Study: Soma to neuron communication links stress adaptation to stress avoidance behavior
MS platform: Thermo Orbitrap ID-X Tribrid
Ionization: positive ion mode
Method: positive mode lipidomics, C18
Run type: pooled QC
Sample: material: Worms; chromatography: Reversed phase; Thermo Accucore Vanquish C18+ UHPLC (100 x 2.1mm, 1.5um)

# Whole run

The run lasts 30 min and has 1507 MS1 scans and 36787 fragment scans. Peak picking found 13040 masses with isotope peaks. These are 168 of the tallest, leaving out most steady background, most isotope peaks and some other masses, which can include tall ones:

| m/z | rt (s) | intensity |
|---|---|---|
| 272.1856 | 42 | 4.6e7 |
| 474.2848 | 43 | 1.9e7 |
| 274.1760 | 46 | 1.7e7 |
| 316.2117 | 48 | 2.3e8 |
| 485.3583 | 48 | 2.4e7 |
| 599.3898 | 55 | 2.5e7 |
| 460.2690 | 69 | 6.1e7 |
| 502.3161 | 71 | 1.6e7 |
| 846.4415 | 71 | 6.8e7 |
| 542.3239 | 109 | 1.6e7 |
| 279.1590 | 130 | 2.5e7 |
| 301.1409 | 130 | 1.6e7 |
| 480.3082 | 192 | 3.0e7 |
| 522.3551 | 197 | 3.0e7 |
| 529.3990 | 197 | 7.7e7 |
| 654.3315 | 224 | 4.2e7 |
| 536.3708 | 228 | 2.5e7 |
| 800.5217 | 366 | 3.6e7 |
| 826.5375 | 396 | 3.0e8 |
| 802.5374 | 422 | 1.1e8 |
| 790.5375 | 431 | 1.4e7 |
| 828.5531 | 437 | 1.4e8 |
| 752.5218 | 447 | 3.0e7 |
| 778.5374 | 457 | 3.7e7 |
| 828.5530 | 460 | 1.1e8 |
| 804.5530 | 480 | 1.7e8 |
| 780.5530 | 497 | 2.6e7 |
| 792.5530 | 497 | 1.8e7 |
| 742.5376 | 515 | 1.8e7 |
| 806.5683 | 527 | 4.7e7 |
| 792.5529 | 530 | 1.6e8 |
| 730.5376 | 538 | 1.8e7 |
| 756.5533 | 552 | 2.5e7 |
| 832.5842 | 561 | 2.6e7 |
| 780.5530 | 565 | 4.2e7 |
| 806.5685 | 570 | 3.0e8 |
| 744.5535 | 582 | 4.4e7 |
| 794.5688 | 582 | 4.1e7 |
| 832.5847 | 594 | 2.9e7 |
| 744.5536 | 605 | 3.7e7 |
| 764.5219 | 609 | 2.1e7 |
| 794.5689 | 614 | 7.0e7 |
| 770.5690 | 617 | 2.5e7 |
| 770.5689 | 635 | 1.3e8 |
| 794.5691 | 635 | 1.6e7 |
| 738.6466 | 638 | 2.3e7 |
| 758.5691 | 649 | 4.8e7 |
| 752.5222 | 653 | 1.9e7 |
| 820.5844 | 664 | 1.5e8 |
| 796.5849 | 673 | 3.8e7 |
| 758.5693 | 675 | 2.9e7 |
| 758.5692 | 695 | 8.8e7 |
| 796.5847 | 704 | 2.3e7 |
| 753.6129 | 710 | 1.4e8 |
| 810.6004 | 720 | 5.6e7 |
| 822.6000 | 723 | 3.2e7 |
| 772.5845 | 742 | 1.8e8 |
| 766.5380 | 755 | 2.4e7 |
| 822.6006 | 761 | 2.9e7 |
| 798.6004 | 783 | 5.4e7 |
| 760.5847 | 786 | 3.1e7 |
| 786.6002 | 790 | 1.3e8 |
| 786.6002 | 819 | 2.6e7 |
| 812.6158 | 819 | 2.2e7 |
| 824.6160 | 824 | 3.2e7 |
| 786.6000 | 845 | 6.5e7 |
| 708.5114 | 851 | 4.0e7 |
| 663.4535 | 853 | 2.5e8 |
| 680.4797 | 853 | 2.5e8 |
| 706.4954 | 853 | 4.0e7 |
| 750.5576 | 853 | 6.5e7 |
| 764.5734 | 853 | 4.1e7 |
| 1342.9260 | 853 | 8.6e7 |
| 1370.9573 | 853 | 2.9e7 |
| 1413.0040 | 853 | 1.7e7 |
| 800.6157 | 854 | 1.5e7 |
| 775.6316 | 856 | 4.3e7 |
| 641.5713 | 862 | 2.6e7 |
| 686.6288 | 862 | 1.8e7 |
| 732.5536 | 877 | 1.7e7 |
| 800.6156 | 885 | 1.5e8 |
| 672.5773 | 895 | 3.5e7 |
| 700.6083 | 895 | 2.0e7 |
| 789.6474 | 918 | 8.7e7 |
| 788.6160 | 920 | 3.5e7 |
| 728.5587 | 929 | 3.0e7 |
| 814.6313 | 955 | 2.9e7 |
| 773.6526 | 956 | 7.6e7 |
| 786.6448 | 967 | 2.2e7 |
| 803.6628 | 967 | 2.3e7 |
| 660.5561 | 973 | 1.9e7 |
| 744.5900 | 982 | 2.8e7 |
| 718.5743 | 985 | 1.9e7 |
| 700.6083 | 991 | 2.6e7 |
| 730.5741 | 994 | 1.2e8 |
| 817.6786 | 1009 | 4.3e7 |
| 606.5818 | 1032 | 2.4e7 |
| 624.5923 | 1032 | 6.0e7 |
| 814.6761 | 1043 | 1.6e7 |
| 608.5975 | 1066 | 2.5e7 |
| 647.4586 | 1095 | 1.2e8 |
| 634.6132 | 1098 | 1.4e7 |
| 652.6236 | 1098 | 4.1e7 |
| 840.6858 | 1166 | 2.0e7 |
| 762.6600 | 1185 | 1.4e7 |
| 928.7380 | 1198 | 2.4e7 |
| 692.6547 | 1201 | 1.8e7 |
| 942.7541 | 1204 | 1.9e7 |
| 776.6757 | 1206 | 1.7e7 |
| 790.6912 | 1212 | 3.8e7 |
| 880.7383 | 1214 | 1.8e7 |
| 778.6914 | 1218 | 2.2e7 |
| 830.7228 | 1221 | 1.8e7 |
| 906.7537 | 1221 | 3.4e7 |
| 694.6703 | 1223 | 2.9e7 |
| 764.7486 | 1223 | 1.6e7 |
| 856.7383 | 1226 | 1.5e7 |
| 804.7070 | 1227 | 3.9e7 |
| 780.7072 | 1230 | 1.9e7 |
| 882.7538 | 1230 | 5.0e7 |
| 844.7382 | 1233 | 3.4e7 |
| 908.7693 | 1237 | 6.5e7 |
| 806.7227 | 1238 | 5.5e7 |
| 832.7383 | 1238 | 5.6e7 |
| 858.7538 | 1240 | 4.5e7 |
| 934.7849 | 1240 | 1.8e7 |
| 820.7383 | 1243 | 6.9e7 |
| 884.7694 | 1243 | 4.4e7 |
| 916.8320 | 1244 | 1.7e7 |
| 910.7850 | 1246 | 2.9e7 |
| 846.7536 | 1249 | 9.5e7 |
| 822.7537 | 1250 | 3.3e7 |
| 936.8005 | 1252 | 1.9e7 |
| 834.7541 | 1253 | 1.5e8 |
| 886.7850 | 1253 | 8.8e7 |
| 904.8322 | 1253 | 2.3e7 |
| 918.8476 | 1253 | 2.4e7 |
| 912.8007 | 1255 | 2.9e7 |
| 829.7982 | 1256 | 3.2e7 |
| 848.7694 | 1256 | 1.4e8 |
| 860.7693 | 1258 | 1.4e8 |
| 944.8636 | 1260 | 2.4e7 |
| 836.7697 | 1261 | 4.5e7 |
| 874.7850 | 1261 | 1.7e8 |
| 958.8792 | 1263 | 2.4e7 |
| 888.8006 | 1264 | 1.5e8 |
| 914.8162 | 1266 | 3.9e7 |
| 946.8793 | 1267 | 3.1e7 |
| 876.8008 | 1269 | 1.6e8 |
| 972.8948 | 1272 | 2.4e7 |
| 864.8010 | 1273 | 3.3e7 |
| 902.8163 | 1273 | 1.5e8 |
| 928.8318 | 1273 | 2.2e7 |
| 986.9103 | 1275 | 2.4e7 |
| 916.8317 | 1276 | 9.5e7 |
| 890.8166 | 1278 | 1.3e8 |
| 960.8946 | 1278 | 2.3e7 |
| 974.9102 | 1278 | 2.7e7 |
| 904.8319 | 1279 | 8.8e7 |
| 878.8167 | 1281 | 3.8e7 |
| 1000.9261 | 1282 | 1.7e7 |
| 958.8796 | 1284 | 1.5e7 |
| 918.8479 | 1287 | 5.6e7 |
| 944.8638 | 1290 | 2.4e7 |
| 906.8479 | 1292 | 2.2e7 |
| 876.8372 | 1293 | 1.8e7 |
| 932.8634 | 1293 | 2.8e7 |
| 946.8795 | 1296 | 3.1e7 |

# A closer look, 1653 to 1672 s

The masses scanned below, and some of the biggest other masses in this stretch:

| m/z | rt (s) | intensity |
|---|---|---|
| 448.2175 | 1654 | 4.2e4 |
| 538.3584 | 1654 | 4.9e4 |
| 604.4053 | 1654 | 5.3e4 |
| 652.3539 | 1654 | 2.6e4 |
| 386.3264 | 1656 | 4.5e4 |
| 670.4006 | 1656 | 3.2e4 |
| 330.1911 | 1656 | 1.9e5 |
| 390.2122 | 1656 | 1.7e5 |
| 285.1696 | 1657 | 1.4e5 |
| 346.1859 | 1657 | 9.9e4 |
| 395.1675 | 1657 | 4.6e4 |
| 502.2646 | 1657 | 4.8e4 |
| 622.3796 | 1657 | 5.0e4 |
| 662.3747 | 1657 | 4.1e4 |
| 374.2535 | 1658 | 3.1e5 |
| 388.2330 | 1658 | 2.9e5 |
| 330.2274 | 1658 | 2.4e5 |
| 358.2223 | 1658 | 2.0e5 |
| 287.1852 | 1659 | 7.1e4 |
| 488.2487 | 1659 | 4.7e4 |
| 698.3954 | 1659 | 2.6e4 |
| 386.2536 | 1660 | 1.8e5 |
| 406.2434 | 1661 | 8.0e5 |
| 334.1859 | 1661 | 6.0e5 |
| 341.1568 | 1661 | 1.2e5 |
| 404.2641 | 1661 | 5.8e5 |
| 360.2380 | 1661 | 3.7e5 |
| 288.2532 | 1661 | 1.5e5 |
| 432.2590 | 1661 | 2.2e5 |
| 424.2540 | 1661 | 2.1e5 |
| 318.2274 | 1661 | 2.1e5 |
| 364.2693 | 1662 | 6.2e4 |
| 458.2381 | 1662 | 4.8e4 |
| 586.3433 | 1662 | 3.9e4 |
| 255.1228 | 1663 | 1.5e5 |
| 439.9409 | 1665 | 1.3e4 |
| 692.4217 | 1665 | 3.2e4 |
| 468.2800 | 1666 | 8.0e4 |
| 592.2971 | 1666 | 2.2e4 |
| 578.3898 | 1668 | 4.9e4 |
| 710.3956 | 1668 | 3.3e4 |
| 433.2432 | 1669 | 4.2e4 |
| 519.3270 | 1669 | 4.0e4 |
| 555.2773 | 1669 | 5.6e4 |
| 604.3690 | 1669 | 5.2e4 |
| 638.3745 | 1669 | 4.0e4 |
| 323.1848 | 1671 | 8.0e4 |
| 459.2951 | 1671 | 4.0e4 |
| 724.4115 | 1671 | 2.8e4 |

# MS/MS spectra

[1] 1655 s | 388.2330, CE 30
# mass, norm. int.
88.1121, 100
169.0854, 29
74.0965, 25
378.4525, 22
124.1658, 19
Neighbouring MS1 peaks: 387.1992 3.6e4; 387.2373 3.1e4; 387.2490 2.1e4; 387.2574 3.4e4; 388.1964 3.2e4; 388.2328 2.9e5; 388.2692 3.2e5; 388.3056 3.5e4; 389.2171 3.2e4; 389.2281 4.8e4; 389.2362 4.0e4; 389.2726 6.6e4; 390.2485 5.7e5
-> Best ion formula, uncertain: C19H34NO7+. Another ion of the same compound would help confirm this. The spectrum may be mixed.
Assigned peaks: 169.0854 = C9H13O3+; 88.1121 = C5H14N+; 74.0965 = C4H12N+

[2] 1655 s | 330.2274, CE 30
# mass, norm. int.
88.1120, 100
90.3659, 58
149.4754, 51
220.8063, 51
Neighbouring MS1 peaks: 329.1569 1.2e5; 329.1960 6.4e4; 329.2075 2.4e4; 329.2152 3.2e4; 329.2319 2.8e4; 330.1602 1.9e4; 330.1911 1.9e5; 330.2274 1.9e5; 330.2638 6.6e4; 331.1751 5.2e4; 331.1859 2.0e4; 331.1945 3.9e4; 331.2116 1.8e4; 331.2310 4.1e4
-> The ion is C17H32NO5+. A better scan would help confirm this. Some main peaks are unassigned, so the spectrum may be mixed. The spectrum may be mixed.

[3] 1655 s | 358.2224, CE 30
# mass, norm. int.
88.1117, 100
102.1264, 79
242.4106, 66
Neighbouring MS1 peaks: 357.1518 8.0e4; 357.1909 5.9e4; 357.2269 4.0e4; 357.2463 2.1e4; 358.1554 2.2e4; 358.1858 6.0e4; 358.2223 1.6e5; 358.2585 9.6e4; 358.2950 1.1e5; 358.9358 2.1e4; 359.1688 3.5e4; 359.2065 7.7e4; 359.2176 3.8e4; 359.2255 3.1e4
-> Best ion formula, uncertain: C18H32NO6+. A better scan would help confirm this. The spectrum may be mixed.

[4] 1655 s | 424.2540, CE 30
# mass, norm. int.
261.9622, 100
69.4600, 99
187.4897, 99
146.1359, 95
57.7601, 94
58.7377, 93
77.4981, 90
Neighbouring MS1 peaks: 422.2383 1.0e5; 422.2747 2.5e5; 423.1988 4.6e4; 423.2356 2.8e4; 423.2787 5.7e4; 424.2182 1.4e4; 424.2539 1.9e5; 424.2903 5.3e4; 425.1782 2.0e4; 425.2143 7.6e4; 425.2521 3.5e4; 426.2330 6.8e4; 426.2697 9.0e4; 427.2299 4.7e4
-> Best ion formula, uncertain: C19H38NO9+. Another ion of the same compound would help confirm this. Some main peaks are unassigned, so the spectrum may be mixed.

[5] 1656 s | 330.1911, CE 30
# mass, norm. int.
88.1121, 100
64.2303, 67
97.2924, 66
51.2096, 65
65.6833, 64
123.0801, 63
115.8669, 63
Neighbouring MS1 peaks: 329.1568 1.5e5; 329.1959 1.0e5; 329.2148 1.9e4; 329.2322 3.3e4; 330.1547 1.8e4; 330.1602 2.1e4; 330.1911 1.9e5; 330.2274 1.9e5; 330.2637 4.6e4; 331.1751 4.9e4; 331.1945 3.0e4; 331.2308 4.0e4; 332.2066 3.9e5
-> Best ion formula, uncertain: C16H28NO6+. Some main peaks are unassigned, so the spectrum may be mixed. The spectrum may be mixed.

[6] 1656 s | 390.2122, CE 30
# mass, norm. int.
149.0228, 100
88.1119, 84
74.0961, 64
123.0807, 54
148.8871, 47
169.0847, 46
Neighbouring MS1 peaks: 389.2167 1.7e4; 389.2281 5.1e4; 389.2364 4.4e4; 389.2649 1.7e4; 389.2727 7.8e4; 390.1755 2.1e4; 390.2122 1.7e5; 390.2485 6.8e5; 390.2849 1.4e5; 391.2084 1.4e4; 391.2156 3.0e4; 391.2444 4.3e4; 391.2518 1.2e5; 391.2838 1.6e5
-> Best ion formula, uncertain: C18H32NO8+. The spectrum may be mixed.
Assigned peaks: 169.0847 = C9H13O3+; 149.0228 = C8H5O3+; 123.0807 = C8H11O+; 88.1119 = C5H14N+; 74.0961 = C4H12N+

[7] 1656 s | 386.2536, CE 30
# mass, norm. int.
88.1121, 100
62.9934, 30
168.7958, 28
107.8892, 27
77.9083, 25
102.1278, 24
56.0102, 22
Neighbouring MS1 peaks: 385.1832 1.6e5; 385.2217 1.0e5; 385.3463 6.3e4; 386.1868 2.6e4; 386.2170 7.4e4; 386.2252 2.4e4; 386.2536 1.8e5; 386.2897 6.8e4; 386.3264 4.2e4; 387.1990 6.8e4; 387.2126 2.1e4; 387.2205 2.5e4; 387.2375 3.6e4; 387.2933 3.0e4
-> Best ion formula, uncertain: C20H36NO6+. A better scan would help confirm this. Some main peaks are unassigned, so the spectrum may be mixed. The spectrum may be mixed.

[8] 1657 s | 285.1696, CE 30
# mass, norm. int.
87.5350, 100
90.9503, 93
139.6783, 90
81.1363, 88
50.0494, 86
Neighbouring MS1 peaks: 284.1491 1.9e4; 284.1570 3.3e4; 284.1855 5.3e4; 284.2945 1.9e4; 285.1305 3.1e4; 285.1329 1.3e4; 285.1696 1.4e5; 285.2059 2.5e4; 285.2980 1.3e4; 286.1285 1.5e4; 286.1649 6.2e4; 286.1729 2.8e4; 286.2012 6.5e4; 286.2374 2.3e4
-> Best ion formula, uncertain: C15H25O5+. Another ion of the same compound would help confirm this. Some main peaks are unassigned, so the spectrum may be mixed.

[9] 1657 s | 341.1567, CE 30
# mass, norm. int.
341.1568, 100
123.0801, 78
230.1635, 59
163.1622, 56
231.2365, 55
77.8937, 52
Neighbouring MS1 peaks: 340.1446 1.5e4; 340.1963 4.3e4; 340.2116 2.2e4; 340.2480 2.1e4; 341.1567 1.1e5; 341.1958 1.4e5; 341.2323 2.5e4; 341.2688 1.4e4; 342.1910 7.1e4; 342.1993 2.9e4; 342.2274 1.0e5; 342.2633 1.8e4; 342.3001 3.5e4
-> Best ion formula, uncertain: C15H26NaO7+. Another ion of the same compound would help confirm this. The spectrum may be mixed.

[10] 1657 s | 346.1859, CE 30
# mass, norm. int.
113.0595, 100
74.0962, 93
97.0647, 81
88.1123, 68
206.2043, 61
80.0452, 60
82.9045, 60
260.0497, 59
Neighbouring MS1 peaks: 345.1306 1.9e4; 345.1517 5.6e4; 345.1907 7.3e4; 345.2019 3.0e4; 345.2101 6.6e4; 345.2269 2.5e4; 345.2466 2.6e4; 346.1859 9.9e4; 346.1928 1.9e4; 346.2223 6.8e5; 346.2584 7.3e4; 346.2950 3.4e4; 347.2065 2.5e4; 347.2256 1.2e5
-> Best ion formula, uncertain: C16H28NO7+. The call may need more than this one scan. The spectrum may be mixed.
Assigned peaks: 113.0595 = C6H9O2+; 97.0647 = C6H9O+; 88.1123 = C5H14N+; 74.0962 = C4H12N+

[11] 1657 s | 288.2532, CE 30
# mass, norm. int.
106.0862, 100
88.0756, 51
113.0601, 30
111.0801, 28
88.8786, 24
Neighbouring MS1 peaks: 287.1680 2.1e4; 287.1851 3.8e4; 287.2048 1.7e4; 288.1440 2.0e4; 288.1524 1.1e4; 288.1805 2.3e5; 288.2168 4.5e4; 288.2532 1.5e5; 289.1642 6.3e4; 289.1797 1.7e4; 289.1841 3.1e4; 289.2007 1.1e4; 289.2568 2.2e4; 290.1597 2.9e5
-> [M+H]+ of C16H33NO3; a weak lead is Lauryl diethanolamide, CCCCCCCCCCCC(=O)N(CCO)CCO or something close to it. The spectrum may be mixed.
Structure candidates for C16H33NO3 [M+H]+, most likely first: Lauryl diethanolamide, CCCCCCCCCCCC(=O)N(CCO)CCO: 32%; not listed: 68%
Assigned peaks: 113.0601 = C6H9O2+; 111.0801 = C7H11O+; 106.0862 = C4H12NO2+; 88.0756 = C4H10NO+

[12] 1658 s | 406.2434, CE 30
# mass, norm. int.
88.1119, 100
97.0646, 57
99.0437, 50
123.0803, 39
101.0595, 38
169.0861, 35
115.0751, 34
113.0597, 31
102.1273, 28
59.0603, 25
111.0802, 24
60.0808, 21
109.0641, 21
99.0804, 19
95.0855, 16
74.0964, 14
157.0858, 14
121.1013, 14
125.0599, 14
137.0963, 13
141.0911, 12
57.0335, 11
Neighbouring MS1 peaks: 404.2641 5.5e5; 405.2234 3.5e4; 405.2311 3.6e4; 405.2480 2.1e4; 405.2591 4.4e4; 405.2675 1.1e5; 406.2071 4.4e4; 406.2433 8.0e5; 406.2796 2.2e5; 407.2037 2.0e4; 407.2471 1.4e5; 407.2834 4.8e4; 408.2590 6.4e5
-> Best ion formula, uncertain: C19H36NO8+.
Assigned peaks: 169.0861 = C9H13O3+; 157.0858 = C8H13O3+; 141.0911 = C8H13O2+; 137.0963 = C9H13O+; 125.0599 = C7H9O2+; 123.0803 = C8H11O+; 121.1013 = C9H13+; 115.0751 = C6H11O2+; 113.0597 = C6H9O2+; 111.0802 = C7H11O+; 109.0641 = C7H9O+; 101.0595 = C5H9O2+; 99.0804 = C6H11O+; 99.0437 = C5H7O2+; 97.0646 = C6H9O+; 95.0855 = C7H11+; 57.0335 = C3H5O+

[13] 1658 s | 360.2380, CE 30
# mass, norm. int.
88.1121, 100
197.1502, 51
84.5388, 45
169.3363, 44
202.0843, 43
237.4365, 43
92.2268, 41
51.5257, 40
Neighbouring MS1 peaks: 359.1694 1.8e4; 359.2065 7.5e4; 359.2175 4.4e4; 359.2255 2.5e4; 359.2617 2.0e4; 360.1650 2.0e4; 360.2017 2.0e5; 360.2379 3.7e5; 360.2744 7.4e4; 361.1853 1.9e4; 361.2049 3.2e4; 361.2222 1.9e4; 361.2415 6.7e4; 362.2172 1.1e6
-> The ion is C18H34NO6+. A better scan would help confirm this. Some main peaks are unassigned, so the spectrum may be mixed.

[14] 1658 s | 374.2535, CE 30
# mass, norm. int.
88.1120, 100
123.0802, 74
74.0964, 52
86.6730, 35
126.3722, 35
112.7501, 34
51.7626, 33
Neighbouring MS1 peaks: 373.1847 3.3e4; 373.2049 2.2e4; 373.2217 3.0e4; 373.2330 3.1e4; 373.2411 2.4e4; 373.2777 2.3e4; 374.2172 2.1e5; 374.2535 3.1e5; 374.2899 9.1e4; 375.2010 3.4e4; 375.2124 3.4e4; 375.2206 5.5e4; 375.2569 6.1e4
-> Best ion formula, uncertain: C19H36NO6+. A better scan would help confirm this. The spectrum may be mixed.
Assigned peaks: 123.0802 = C8H11O+; 88.1120 = C5H14N+; 74.0964 = C4H12N+

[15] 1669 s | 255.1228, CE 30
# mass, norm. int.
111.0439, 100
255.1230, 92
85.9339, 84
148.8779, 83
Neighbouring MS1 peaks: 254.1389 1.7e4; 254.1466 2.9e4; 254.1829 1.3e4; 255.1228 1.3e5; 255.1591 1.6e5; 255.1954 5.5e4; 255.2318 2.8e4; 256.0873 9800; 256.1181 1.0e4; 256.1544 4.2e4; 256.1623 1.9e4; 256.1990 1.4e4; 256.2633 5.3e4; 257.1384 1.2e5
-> Best ion formula, uncertain: C13H19O5+. A better scan would help confirm this. The spectrum may be mixed.

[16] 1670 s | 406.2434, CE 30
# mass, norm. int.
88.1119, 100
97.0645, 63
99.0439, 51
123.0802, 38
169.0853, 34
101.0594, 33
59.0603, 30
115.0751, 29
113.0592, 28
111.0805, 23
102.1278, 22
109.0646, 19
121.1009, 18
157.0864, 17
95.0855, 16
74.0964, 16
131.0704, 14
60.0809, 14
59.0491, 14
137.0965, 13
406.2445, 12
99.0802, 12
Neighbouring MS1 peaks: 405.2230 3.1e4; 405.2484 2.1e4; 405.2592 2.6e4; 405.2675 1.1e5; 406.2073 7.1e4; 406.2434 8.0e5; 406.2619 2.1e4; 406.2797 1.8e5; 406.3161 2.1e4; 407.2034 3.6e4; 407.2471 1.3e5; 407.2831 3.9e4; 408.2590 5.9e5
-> Best ion formula, uncertain: C19H36NO8+.
Assigned peaks: 406.2445 = C19H36NO8+ precursor; 169.0853 = C9H13O3+; 157.0864 = C8H13O3+; 137.0965 = C9H13O+; 131.0704 = C6H11O3+; 123.0802 = C8H11O+; 121.1009 = C9H13+; 115.0751 = C6H11O2+; 113.0592 = C6H9O2+; 111.0805 = C7H11O+; 109.0646 = C7H9O+; 101.0594 = C5H9O2+; 99.0802 = C6H11O+; 99.0439 = C5H7O2+; 97.0645 = C6H9O+; 95.0855 = C7H11+; 59.0491 = C3H7O+

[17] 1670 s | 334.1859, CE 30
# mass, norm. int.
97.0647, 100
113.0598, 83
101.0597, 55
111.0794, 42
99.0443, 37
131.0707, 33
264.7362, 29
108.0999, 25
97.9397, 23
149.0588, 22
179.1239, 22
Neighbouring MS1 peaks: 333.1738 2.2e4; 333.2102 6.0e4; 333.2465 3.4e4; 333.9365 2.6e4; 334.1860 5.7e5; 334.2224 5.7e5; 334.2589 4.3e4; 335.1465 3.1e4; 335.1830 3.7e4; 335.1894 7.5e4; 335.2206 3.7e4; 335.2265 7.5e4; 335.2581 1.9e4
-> C15H28NO7+; most likely C15H24O7 as [M+NH4]+. No structure assigned. The spectrum may be mixed.
Assigned peaks: 149.0588 = C9H9O2+; 131.0707 = C6H11O3+; 113.0598 = C6H9O2+; 111.0794 = C7H11O+; 101.0597 = C5H9O2+; 99.0443 = C5H7O2+; 97.0647 = C6H9O+

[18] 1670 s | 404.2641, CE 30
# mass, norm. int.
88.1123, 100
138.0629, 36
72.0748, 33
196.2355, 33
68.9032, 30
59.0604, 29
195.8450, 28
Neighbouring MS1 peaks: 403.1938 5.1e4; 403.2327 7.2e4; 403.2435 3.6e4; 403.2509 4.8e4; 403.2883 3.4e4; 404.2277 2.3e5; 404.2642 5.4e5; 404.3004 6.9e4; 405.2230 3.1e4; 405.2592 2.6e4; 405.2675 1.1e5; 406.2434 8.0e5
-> Best ion formula, uncertain: C20H38NO7+. A better scan would help confirm this. Some main peaks are unassigned, so the spectrum may be mixed.

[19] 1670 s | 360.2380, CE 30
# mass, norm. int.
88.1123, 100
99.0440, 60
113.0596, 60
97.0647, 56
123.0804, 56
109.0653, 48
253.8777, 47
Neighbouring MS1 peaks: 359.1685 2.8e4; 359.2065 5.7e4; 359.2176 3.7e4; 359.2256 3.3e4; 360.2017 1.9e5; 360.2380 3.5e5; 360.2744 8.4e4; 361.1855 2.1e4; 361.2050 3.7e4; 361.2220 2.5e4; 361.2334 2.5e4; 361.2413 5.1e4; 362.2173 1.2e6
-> Best ion formula, uncertain: C18H34NO6+.
Assigned peaks: 123.0804 = C8H11O+; 113.0596 = C6H9O2+; 109.0653 = C7H9O+; 99.0440 = C5H7O2+; 97.0647 = C6H9O+; 88.1123 = C5H14N+

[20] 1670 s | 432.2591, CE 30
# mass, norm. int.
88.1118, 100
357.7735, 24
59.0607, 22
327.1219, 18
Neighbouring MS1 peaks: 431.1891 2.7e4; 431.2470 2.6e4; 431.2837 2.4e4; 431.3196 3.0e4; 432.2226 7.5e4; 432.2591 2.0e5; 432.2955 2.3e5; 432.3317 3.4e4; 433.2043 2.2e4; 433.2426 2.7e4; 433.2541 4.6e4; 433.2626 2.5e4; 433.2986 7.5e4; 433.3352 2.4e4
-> Best ion formula, uncertain: C21H38NO8+. A better scan would help confirm this. The spectrum may be mixed.
Assigned peaks: 88.1118 = C5H14N+

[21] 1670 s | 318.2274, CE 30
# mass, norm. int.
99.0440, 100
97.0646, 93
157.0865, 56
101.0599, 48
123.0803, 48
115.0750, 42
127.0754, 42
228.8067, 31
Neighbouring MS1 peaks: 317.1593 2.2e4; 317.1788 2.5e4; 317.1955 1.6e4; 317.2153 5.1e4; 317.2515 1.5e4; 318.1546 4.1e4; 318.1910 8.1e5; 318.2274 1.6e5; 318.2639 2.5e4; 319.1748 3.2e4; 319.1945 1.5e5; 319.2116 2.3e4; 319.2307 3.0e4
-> Best ion formula, uncertain: C16H32NO5+. The spectrum may be mixed.
Assigned peaks: 157.0865 = C8H13O3+; 127.0754 = C7H11O2+; 123.0803 = C8H11O+; 115.0750 = C6H11O2+; 101.0599 = C5H9O2+; 99.0440 = C5H7O2+; 97.0646 = C6H9O+

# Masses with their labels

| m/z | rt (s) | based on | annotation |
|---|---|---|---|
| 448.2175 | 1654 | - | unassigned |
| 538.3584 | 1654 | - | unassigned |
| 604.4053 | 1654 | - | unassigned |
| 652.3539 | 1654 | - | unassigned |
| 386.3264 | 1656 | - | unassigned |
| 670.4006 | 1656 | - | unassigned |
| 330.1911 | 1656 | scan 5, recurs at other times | tentatively C16H28NO6+ (the spectrum may be mixed) (perhaps background, or a peak's tail) |
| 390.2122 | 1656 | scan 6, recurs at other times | tentatively C18H32NO8+ (the spectrum may be mixed) (perhaps background, or a peak's tail) |
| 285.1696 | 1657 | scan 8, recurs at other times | tentatively C15H25O5+ (the spectrum may be mixed) (perhaps background, or a peak's tail) |
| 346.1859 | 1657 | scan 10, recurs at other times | tentatively C16H28NO7+ (the spectrum may be mixed) (perhaps background, or a peak's tail) |
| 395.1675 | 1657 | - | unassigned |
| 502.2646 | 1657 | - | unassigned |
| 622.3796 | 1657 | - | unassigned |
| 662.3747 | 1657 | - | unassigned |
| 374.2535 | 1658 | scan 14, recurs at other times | tentatively C19H36NO6+ (the spectrum may be mixed) (perhaps background, or a peak's tail) |
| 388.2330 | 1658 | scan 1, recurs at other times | tentatively C19H34NO7+ (the spectrum may be mixed) (perhaps background, or a peak's tail) |
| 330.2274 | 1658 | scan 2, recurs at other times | probably C17H32NO5+ (the spectrum may be mixed) (perhaps background, or a peak's tail) |
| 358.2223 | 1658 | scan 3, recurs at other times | tentatively C18H32NO6+ (the spectrum may be mixed) (perhaps background, or a peak's tail) |
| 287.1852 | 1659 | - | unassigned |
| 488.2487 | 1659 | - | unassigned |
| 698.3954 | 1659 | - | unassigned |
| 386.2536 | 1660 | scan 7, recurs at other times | tentatively C20H36NO6+ (the spectrum may be mixed) (perhaps background, or a peak's tail) |
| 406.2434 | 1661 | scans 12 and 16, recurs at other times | tentatively C19H36NO8+ (perhaps background, or a peak's tail) |
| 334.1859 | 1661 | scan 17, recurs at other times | probably C15H24O7 [M+NH4]+ (the spectrum may be mixed) (perhaps background, or a peak's tail) |
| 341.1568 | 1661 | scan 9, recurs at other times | tentatively C15H26NaO7+ (the spectrum may be mixed) (perhaps background, or a peak's tail) |
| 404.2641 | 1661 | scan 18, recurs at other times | tentatively C20H38NO7+ (the spectrum may be mixed) (perhaps background, or a peak's tail) |
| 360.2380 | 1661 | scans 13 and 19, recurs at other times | probably C18H34NO6+ (the spectrum may be mixed) (perhaps background, or a peak's tail) |
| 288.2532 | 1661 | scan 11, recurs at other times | tentatively Lauryl diethanolamide or an isomer, C16H33NO3 [M+H]+ (the spectrum may be mixed), usually a lab contaminant (perhaps background, or a peak's tail) |
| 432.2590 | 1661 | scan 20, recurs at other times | tentatively C21H38NO8+ (the spectrum may be mixed) (perhaps background, or a peak's tail) |
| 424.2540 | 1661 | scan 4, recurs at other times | tentatively C19H38NO9+ (the spectrum may be mixed) (perhaps background, or a peak's tail) |
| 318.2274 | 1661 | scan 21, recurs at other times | tentatively C16H32NO5+ (the spectrum may be mixed) (perhaps background, or a peak's tail) |
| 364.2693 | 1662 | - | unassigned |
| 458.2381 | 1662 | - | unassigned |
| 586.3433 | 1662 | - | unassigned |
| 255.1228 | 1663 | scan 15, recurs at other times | tentatively C13H19O5+ (the spectrum may be mixed) (perhaps background, or a peak's tail) |
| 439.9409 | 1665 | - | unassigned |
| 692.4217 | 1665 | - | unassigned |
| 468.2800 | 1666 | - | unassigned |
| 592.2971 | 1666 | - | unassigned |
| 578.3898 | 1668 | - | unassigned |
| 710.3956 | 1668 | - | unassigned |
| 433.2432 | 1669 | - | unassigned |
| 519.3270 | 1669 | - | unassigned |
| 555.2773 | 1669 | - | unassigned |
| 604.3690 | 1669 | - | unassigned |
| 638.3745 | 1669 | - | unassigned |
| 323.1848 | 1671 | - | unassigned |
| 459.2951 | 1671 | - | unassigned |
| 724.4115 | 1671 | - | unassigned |